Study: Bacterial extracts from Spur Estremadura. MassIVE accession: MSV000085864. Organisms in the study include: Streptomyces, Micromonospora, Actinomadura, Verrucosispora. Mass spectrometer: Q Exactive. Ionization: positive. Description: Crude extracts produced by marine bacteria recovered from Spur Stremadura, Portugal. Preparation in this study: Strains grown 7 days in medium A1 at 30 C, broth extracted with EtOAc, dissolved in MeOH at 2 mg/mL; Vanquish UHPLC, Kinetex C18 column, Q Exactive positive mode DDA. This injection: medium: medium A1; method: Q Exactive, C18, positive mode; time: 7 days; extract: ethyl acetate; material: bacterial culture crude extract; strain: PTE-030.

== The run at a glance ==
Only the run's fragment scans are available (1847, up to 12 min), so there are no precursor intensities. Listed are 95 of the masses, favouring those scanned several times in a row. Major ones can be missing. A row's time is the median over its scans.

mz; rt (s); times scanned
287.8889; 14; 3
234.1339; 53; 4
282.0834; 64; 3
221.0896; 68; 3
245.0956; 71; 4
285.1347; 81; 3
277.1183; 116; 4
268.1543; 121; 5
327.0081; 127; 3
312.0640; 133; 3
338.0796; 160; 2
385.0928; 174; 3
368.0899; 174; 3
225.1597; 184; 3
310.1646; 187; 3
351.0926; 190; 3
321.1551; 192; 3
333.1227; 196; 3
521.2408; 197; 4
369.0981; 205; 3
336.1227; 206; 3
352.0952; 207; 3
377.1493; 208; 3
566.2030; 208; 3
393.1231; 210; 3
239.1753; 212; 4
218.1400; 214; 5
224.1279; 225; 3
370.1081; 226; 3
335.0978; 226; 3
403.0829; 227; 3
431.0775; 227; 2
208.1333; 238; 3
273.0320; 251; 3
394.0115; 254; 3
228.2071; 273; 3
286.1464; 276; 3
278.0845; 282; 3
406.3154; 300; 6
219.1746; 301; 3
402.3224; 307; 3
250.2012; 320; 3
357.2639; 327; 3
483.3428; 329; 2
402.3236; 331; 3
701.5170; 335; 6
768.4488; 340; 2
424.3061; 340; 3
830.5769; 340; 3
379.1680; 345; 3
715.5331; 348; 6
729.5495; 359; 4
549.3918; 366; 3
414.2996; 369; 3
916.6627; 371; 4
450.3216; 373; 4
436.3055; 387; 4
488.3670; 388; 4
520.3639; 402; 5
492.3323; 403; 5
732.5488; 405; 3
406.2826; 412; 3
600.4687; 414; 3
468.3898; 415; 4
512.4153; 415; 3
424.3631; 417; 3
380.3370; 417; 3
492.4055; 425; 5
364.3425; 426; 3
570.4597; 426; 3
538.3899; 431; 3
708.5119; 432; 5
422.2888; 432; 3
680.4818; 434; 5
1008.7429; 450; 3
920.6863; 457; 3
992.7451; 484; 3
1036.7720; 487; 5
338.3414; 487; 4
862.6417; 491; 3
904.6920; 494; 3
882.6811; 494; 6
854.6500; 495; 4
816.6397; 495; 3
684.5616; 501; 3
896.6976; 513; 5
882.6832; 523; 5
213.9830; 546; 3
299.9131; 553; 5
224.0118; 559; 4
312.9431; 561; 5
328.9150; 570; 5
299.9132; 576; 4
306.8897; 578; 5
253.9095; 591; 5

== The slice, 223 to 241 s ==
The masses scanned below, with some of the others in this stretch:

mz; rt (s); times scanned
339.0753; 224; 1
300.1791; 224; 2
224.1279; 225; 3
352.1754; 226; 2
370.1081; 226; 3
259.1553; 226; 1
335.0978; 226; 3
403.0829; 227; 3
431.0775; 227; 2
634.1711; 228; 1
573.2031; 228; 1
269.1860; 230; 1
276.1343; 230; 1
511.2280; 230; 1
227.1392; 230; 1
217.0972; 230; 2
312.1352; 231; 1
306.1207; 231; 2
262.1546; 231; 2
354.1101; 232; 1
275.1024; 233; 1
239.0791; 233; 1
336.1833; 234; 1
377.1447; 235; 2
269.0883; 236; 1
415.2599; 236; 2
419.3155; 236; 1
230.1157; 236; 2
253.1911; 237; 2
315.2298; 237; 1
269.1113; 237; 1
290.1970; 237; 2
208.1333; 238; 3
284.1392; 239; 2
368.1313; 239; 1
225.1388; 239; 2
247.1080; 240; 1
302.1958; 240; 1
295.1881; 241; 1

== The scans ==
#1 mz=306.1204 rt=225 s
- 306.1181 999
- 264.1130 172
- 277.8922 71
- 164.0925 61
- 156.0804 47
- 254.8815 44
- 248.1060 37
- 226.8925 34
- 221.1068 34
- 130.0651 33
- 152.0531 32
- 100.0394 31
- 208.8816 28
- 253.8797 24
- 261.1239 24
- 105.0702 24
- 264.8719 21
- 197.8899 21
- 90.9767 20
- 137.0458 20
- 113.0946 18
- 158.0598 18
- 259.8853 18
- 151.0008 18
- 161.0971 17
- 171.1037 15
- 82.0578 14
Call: By mass alone: 156.0804 C11H10N+, 137.0458 C5H5N4O+, 130.0651 C9H8N+, 105.0702 C8H9+, 100.0394 C4H6NO2+. Often a marker: 130.0651 (indole methylene); isomers are possible.

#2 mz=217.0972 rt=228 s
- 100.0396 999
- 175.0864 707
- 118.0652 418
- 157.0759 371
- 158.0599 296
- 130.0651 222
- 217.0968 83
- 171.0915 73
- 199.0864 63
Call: Ion formula C12H13N2O2+; adduct and structure open. Class: Indoles and derivatives.
Fragment ions:
217.0968 precursor
199.0864 C12H11N2O+ (H2O lost)
175.0864 C10H11N2O+ (C2H2O lost)
171.0915 C11H11N2+ (CH2O2 lost)
158.0599 C10H8NO+ (C2H5NO lost)
157.0759 C10H9N2+ (C2H4O2 lost)
130.0651 C9H8N+ (C3H5NO2 lost)
118.0652 C8H8N+ (C4H5NO2 lost)
100.0396 C4H6NO2+

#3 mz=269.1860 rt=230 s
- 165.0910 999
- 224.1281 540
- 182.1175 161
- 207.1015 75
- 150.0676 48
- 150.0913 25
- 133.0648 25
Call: Likely formula C14H21NO3 ([M+NH4]+, ion C14H25N2O3+). Class: Phenols. A better scan would help confirm this.
Ranked candidates for C14H21NO3 [M+NH4]+:
CCCCC(=O)NCCc1ccc(O)c(OC)c1 (in silico) (0.11)
none of these (0.89)
Fragment ions:
224.1281 C12H18NO3+ (C2H7N lost)
182.1175 C10H16NO2+ (C4H9NO lost)
165.0910 C10H13O2+

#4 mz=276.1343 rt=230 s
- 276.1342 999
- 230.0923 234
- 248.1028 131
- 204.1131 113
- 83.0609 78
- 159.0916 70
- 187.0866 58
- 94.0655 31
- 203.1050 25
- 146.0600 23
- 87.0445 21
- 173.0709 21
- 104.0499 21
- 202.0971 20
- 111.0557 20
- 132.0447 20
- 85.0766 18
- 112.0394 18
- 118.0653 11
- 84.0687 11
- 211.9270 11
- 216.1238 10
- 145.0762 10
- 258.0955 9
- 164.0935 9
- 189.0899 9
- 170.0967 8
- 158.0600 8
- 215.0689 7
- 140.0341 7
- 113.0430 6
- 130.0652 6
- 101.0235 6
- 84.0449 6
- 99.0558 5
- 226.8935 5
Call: Tentatively ethyl N-(1,5-dimethyl-3-oxo-2-phenylpyrazol-4-yl)carbamate, CCOC(=O)Nc1c(C)n(C)n(-c2ccccc2)c1=O (C14H17N3O3, [M+H]+).
Ranked candidates for C14H17N3O3 [M+H]+:
ethyl N-(1,5-dimethyl-3-oxo-2-phenylpyrazol-4-yl)carbamate, CCOC(=O)Nc1c(C)n(C)n(-c2ccccc2)c1=O (0.67)
none of these (0.33)
Fragment ions:
276.1342 precursor
248.1028 C12H14N3O3+ (C2H4 lost)
230.0923 C12H12N3O2+ (C2H6O lost)
204.1131 C11H14N3O+ (C3H4O2 lost)
203.1050 C11H13N3O+•
202.0971 C11H12N3O+ (C3H6O2 lost)
187.0866 C11H11N2O+ (C3H7NO2 lost)
173.0709 C10H9N2O+
159.0916 C10H11N2+
146.0600 C9H8NO+
145.0762 C9H9N2+
132.0447 C8H6NO+
118.0653 C8H8N+
112.0394 C5H6NO2+
111.0557 C5H7N2O+
104.0499 C7H6N+
94.0655 C6H8N+
87.0445 C4H7O2+
85.0766 C4H9N2+
83.0609 C4H7N2+

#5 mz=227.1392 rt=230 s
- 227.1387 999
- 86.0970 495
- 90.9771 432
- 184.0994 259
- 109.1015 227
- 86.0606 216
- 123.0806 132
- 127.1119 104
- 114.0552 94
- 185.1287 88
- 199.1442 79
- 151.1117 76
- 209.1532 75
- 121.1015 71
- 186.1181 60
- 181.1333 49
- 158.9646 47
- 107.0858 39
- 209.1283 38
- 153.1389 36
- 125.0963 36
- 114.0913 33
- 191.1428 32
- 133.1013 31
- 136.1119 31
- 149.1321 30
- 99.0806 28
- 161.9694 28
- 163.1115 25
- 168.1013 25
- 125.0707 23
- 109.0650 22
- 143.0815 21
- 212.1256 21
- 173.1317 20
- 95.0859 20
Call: [M+H]+ of C11H18N2O3; a weak lead is cyclo(L-Leu-L-4-Hyp), CC(C)CC1NC(=O)C2CC(O)CN2C1=O or something close to it. Class: Carboxylic acids and derivatives.
Fragment ions:
227.1387 precursor
209.1283 C11H17N2O2+ (H2O lost)
199.1442 C10H19N2O2+ (CO lost)
185.1287 C9H17N2O2+ (C2H2O lost)
181.1333 C10H17N2O+ (CH2O2 lost)
168.1013 C9H14NO2+ (C2H5NO lost)
153.1389 C9H17N2+ (C2H2O3 lost)
151.1117 C10H15O+ (CH4N2O2 lost)
143.0815 C6H11N2O2+ (C5H8O lost)
136.1119 C9H14N+ (C2H5NO3 lost)
133.1013 C10H13+ (CH6N2O3 lost)
127.1119 C8H15O+
125.0963 C8H13O+
125.0707 C6H9N2O+
123.0806 C8H11O+
121.1015 C9H13+
114.0913 C6H12NO+
114.0552 C5H8NO2+
109.1015 C8H13+
109.0650 C7H9O+
107.0858 C8H11+
99.0806 C6H11O+
86.0970 C5H12N+
86.0606 C4H8NO+

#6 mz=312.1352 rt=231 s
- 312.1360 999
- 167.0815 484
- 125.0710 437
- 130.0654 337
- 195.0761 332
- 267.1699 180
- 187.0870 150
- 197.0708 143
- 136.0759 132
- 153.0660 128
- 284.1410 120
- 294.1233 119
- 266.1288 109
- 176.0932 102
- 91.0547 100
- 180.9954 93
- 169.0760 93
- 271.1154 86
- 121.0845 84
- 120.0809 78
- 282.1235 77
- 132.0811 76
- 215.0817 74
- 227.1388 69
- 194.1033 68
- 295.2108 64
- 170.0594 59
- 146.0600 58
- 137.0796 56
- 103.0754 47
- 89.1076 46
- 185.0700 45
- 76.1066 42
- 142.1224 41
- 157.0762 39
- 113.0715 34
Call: Likely formula C17H17N3O3 ([M+H]+, ion C17H18N3O3+).
Fragment ions:
312.1360 precursor
294.1233 C17H16N3O2+ (H2O lost)
282.1235 C16H16N3O2+ (CH2O lost)
266.1288 C16H16N3O+ (CH2O2 lost)
215.0817 C12H11N2O2+ (C5H7NO lost)
197.0708 C12H9N2O+
195.0761 C9H11N2O3+
187.0870 C11H11N2O+
185.0700 C11H9N2O+
170.0594 C11H8NO+
169.0760 C11H9N2+
167.0815 C8H11N2O2+
157.0762 C10H9N2+
153.0660 C7H9N2O2+
146.0600 C9H8NO+
136.0759 C8H10NO+
132.0811 C9H10N+
130.0654 C9H8N+
125.0710 C6H9N2O+
120.0809 C8H10N+
113.0715 C5H9N2O+
103.0754 C5H11O2+
91.0547 C7H7+

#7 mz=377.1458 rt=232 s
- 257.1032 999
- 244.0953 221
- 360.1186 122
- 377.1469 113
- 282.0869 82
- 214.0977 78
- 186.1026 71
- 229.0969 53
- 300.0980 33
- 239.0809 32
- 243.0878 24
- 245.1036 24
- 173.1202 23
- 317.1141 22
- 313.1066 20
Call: [M+H]+ of C17H20N4O6, probably Riboflavin, Cc1cc2nc3c(=O)[nH]c(=O)nc-3n(CC(O)C(O)C(O)CO)c2cc1C. Class: Pteridines and derivatives.
Ranked candidates for C17H20N4O6 [M+H]+:
Riboflavin, Cc1cc2nc3c(=O)[nH]c(=O)nc-3n(CC(O)C(O)C(O)CO)c2cc1C (0.81)
none of these (0.19)
Fragment ions:
377.1469 precursor
360.1186 C17H18N3O6+ (NH3 lost)
282.0869 C15H12N3O3+
229.0969 C13H13N2O2+
214.0977 C12H12N3O+
186.1026 C11H12N3+

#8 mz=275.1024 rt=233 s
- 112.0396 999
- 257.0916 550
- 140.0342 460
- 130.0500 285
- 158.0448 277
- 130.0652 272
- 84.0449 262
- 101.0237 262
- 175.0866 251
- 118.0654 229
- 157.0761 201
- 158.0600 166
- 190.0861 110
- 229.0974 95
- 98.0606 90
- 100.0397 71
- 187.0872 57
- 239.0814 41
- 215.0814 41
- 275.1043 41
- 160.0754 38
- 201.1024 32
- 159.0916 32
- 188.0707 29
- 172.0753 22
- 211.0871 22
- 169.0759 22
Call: Likely formula C14H14N2O4 ([M+H]+, ion C14H15N2O4+). Class: Indoles and derivatives.
Ranked candidates for C14H14N2O4 [M+H]+:
O=C(O)CCC(=O)NCC(=O)c1c[nH]c2ccccc12 (in silico) (0.22)
none of these (0.78)
Fragment ions:
275.1043 precursor
257.0916 C14H13N2O3+ (H2O lost)
239.0814 C14H11N2O2+ (2 H2O lost)
229.0974 C13H13N2O2+ (CH2O2 lost)
215.0814 C12H11N2O2+ (C2H4O2 lost)
190.0861 C11H12NO2+ (C3H3NO2 lost)
187.0872 C11H11N2O+ (C3H4O3 lost)
175.0866 C10H11N2O+
158.0600 C10H8NO+
158.0448 C6H8NO4+
157.0761 C10H9N2+
140.0342 C6H6NO3+
130.0652 C9H8N+
130.0500 C5H8NO3+
118.0654 C8H8N+
112.0396 C5H6NO2+
101.0237 C4H5O3+
100.0397 C4H6NO2+
98.0606 C5H8NO+
84.0449 C4H6NO+

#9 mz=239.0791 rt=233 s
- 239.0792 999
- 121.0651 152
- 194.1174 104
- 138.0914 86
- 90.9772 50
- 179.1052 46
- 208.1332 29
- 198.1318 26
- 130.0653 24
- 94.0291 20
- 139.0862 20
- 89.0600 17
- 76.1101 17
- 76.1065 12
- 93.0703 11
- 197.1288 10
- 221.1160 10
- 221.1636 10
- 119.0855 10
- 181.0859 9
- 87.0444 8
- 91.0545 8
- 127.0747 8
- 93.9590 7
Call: Ion formula C12H12N2NaO2+; adduct and structure open. This ion alone may not settle the call.

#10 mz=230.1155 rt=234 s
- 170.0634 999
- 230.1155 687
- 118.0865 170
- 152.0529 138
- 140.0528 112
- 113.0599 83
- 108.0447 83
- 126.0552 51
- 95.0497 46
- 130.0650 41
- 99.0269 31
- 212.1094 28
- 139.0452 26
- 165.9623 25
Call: Ion formula C12H17NNaO2+; adduct and structure open. This ion alone may not settle the call. Some main peaks are unassigned, so the spectrum may be mixed.

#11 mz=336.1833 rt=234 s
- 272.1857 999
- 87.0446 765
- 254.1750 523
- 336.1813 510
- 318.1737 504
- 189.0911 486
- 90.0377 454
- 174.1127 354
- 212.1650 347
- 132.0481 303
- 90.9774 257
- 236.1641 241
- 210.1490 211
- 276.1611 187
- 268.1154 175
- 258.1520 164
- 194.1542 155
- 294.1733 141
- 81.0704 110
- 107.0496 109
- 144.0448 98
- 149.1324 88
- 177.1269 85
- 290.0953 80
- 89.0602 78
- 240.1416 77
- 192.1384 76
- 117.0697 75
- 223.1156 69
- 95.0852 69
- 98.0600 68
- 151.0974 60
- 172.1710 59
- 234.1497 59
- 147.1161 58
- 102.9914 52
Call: Formula candidates: C15H30NO5S+, score 0.85. The first would be C15H29NO5S as [M+H]+. Assuming C15H30NO5S+: peaks explained: 318.1737 C15H28NO4S+, 294.1733 C13H28NO4S+, 272.1857 C14H26NO4+, 258.1520 C13H24NO2S+, 254.1750 C14H24NO3+, 240.1416 C13H22NOS+, 236.1641 C14H22NO2+, 234.1497 C14H20NO2+, 223.1156 C13H19OS+, 212.1650 C12H22NO2+, 210.1490 C12H20NO2+, 194.1542 C12H20NO+, 192.1384 C12H18NO+, 189.0911 C12H13O2+, 177.1269 C12H17O+, 174.1127 C8H16NO3+, 151.0974 C6H15O4+, 149.1324 C11H17+, 147.1161 C11H15+, 144.0448 C9H6NO+, 132.0481 C5H10NOS+, 117.0697 C9H9+, 107.0496 C7H7O+, 98.0600 C5H8NO+, 95.0852 C7H11+, 90.0377 C3H8NS+, 89.0602 C4H9O2+, 87.0446 C4H7O2+, 81.0704 C6H9+. Neutral losses: H2O to 318.1737, C2H2O to 294.1733, C2H4O2 to 276.1611.

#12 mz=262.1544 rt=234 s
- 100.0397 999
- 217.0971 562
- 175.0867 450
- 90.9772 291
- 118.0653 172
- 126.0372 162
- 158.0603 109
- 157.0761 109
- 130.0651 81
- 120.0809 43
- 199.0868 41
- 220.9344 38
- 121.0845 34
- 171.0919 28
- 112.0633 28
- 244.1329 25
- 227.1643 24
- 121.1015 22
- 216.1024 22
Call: Formula candidates: C14H20N3O2+, score 0.26. Neutral losses: C2H7N to 217.0971. By mass alone: 157.0761 C10H9N2+, 130.0651 C9H8N+, 118.0653 C8H8N+, 100.0397 C4H6NO2+.

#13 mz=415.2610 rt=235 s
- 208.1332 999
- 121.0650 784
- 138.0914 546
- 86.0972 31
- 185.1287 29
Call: Ion formula C24H35N2O4+; adduct and structure open. Class: Phenols.
Fragment ions:
208.1332 C12H18NO2+
138.0914 C8H12NO+
121.0650 C8H9O+

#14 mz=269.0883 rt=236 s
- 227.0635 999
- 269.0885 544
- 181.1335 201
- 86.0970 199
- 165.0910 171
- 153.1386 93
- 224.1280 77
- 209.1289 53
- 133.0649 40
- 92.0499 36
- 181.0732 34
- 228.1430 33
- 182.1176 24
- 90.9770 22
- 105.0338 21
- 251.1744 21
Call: Tentative composition C13H14N2NaO3+. This ion alone may not settle the call.

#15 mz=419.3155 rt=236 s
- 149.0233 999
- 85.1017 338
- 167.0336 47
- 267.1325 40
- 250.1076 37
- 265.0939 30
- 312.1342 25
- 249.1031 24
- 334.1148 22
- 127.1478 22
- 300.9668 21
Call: Likely formula C26H42O4 ([M+H]+, ion C26H43O4+).
Fragment ions:
167.0336 C8H7O4+
149.0233 C8H5O3+
85.1017 C6H13+

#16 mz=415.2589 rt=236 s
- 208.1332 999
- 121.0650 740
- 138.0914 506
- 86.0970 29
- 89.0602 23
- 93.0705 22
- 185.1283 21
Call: Ion formula C24H35N2O4+; adduct and structure open.
Fragment ions:
208.1332 C12H18NO2+
138.0914 C8H12NO+
121.0650 C8H9O+

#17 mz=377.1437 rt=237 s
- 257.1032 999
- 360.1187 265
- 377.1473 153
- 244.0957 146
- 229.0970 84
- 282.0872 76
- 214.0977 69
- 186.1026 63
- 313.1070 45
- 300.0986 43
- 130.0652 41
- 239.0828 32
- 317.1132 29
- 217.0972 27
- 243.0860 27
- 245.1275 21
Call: [M+H]+ of C17H20N4O6, probably Riboflavin, Cc1cc2nc3c(=O)[nH]c(=O)nc-3n(CC(O)C(O)C(O)CO)c2cc1C.
Ranked candidates for C17H20N4O6 [M+H]+:
Riboflavin, Cc1cc2nc3c(=O)[nH]c(=O)nc-3n(CC(O)C(O)C(O)CO)c2cc1C (0.81)
none of these (0.19)
Fragment ions:
377.1473 precursor
360.1187 C17H18N3O6+ (NH3 lost)
300.0986 C15H14N3O4+ (C2H7NO2 lost)
282.0872 C15H12N3O3+
229.0970 C13H13N2O2+
214.0977 C12H12N3O+
186.1026 C11H12N3+
130.0652 C9H8N+

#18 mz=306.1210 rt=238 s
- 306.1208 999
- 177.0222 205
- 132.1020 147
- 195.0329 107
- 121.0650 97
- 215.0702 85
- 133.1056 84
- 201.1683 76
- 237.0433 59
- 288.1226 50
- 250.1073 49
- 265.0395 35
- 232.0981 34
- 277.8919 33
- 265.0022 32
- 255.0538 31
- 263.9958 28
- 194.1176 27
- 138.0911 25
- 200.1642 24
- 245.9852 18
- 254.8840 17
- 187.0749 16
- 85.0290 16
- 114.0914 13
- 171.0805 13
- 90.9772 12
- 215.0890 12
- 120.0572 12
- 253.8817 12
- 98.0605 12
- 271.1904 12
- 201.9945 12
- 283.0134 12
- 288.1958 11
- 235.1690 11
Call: Ion formula C16H17N3NaO2+; adduct and structure open. This ion alone may not settle the call.

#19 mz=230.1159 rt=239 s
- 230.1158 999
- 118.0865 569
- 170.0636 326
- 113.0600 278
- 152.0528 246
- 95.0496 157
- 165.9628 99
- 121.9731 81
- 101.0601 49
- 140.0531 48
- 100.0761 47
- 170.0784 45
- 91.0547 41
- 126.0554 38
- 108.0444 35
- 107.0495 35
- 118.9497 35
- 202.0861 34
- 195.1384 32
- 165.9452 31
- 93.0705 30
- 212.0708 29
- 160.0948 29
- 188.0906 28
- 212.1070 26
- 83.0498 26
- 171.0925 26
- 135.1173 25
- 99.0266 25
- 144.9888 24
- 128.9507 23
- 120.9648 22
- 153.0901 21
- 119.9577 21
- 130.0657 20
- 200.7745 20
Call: Likely formula C12H17NO2 ([M+Na]+, ion C12H17NNaO2+). This ion alone may not settle the call.
Fragment ions:
230.1158 precursor
135.1173 C10H15+ (C2H2NNaO2 lost)
126.0554 C6H8NO2+
118.0865 C5H12NO2+
113.0600 C6H9O2+
108.0444 C6H6NO+
107.0495 C7H7O+
101.0601 C5H9O2+
100.0761 C5H10NO+
95.0496 C6H7O+
93.0705 C7H9+
91.0547 C7H7+
83.0498 C5H7O+

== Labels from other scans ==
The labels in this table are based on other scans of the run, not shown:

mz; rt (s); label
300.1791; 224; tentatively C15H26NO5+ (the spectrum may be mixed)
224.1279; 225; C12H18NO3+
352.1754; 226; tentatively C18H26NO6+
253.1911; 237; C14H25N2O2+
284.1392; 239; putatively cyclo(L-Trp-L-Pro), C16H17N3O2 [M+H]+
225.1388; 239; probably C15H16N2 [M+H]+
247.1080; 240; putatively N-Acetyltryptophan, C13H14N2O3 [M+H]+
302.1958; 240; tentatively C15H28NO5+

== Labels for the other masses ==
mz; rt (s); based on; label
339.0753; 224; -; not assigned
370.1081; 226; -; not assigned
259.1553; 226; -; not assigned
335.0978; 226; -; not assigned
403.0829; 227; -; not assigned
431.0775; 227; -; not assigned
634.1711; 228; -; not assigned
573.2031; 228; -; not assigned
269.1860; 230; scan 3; probably C14H21NO3 [M+NH4]+
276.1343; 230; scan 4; tentatively ethyl N-(1,5-dimethyl-3-oxo-2-phenylpyrazol-4-yl)carbamate, C14H17N3O3 [M+H]+
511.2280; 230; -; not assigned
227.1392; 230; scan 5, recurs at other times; tentatively cyclo(L-Leu-L-4-Hyp) or an isomer, C11H18N2O3 [M+H]+ (perhaps background, or a peak's tail)
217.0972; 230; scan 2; C12H13N2O2+
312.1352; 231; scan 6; probably C17H17N3O3 [M+H]+
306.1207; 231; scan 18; probably C16H17N3NaO2+
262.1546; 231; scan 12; not assigned
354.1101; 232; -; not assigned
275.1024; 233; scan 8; probably C14H14N2O4 [M+H]+
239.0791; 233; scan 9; probably C12H12N2NaO2+
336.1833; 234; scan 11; not assigned
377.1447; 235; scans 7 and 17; likely Riboflavin, C17H20N4O6 [M+H]+
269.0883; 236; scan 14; tentatively C13H14N2NaO3+
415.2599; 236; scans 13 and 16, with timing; probably [2M+H]+ of the molecule that gives 230.1157 (C12H17NO2)
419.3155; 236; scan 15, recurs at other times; probably C26H42O4 [M+H]+ (perhaps background, or a peak's tail)
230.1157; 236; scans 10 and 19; probably C12H17NO2 [M+Na]+
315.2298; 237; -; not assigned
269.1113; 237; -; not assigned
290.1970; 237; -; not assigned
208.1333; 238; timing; probably [M+H]+ of the molecule that gives 230.1157 (C12H17NO2)
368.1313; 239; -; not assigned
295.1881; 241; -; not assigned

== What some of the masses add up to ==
- At 236 s, 3 masses probably come from one molecule, C12H17NO2: 230.1157 [M+Na]+, 208.1333 [M+H]+ and 415.2599 [2M+H]+.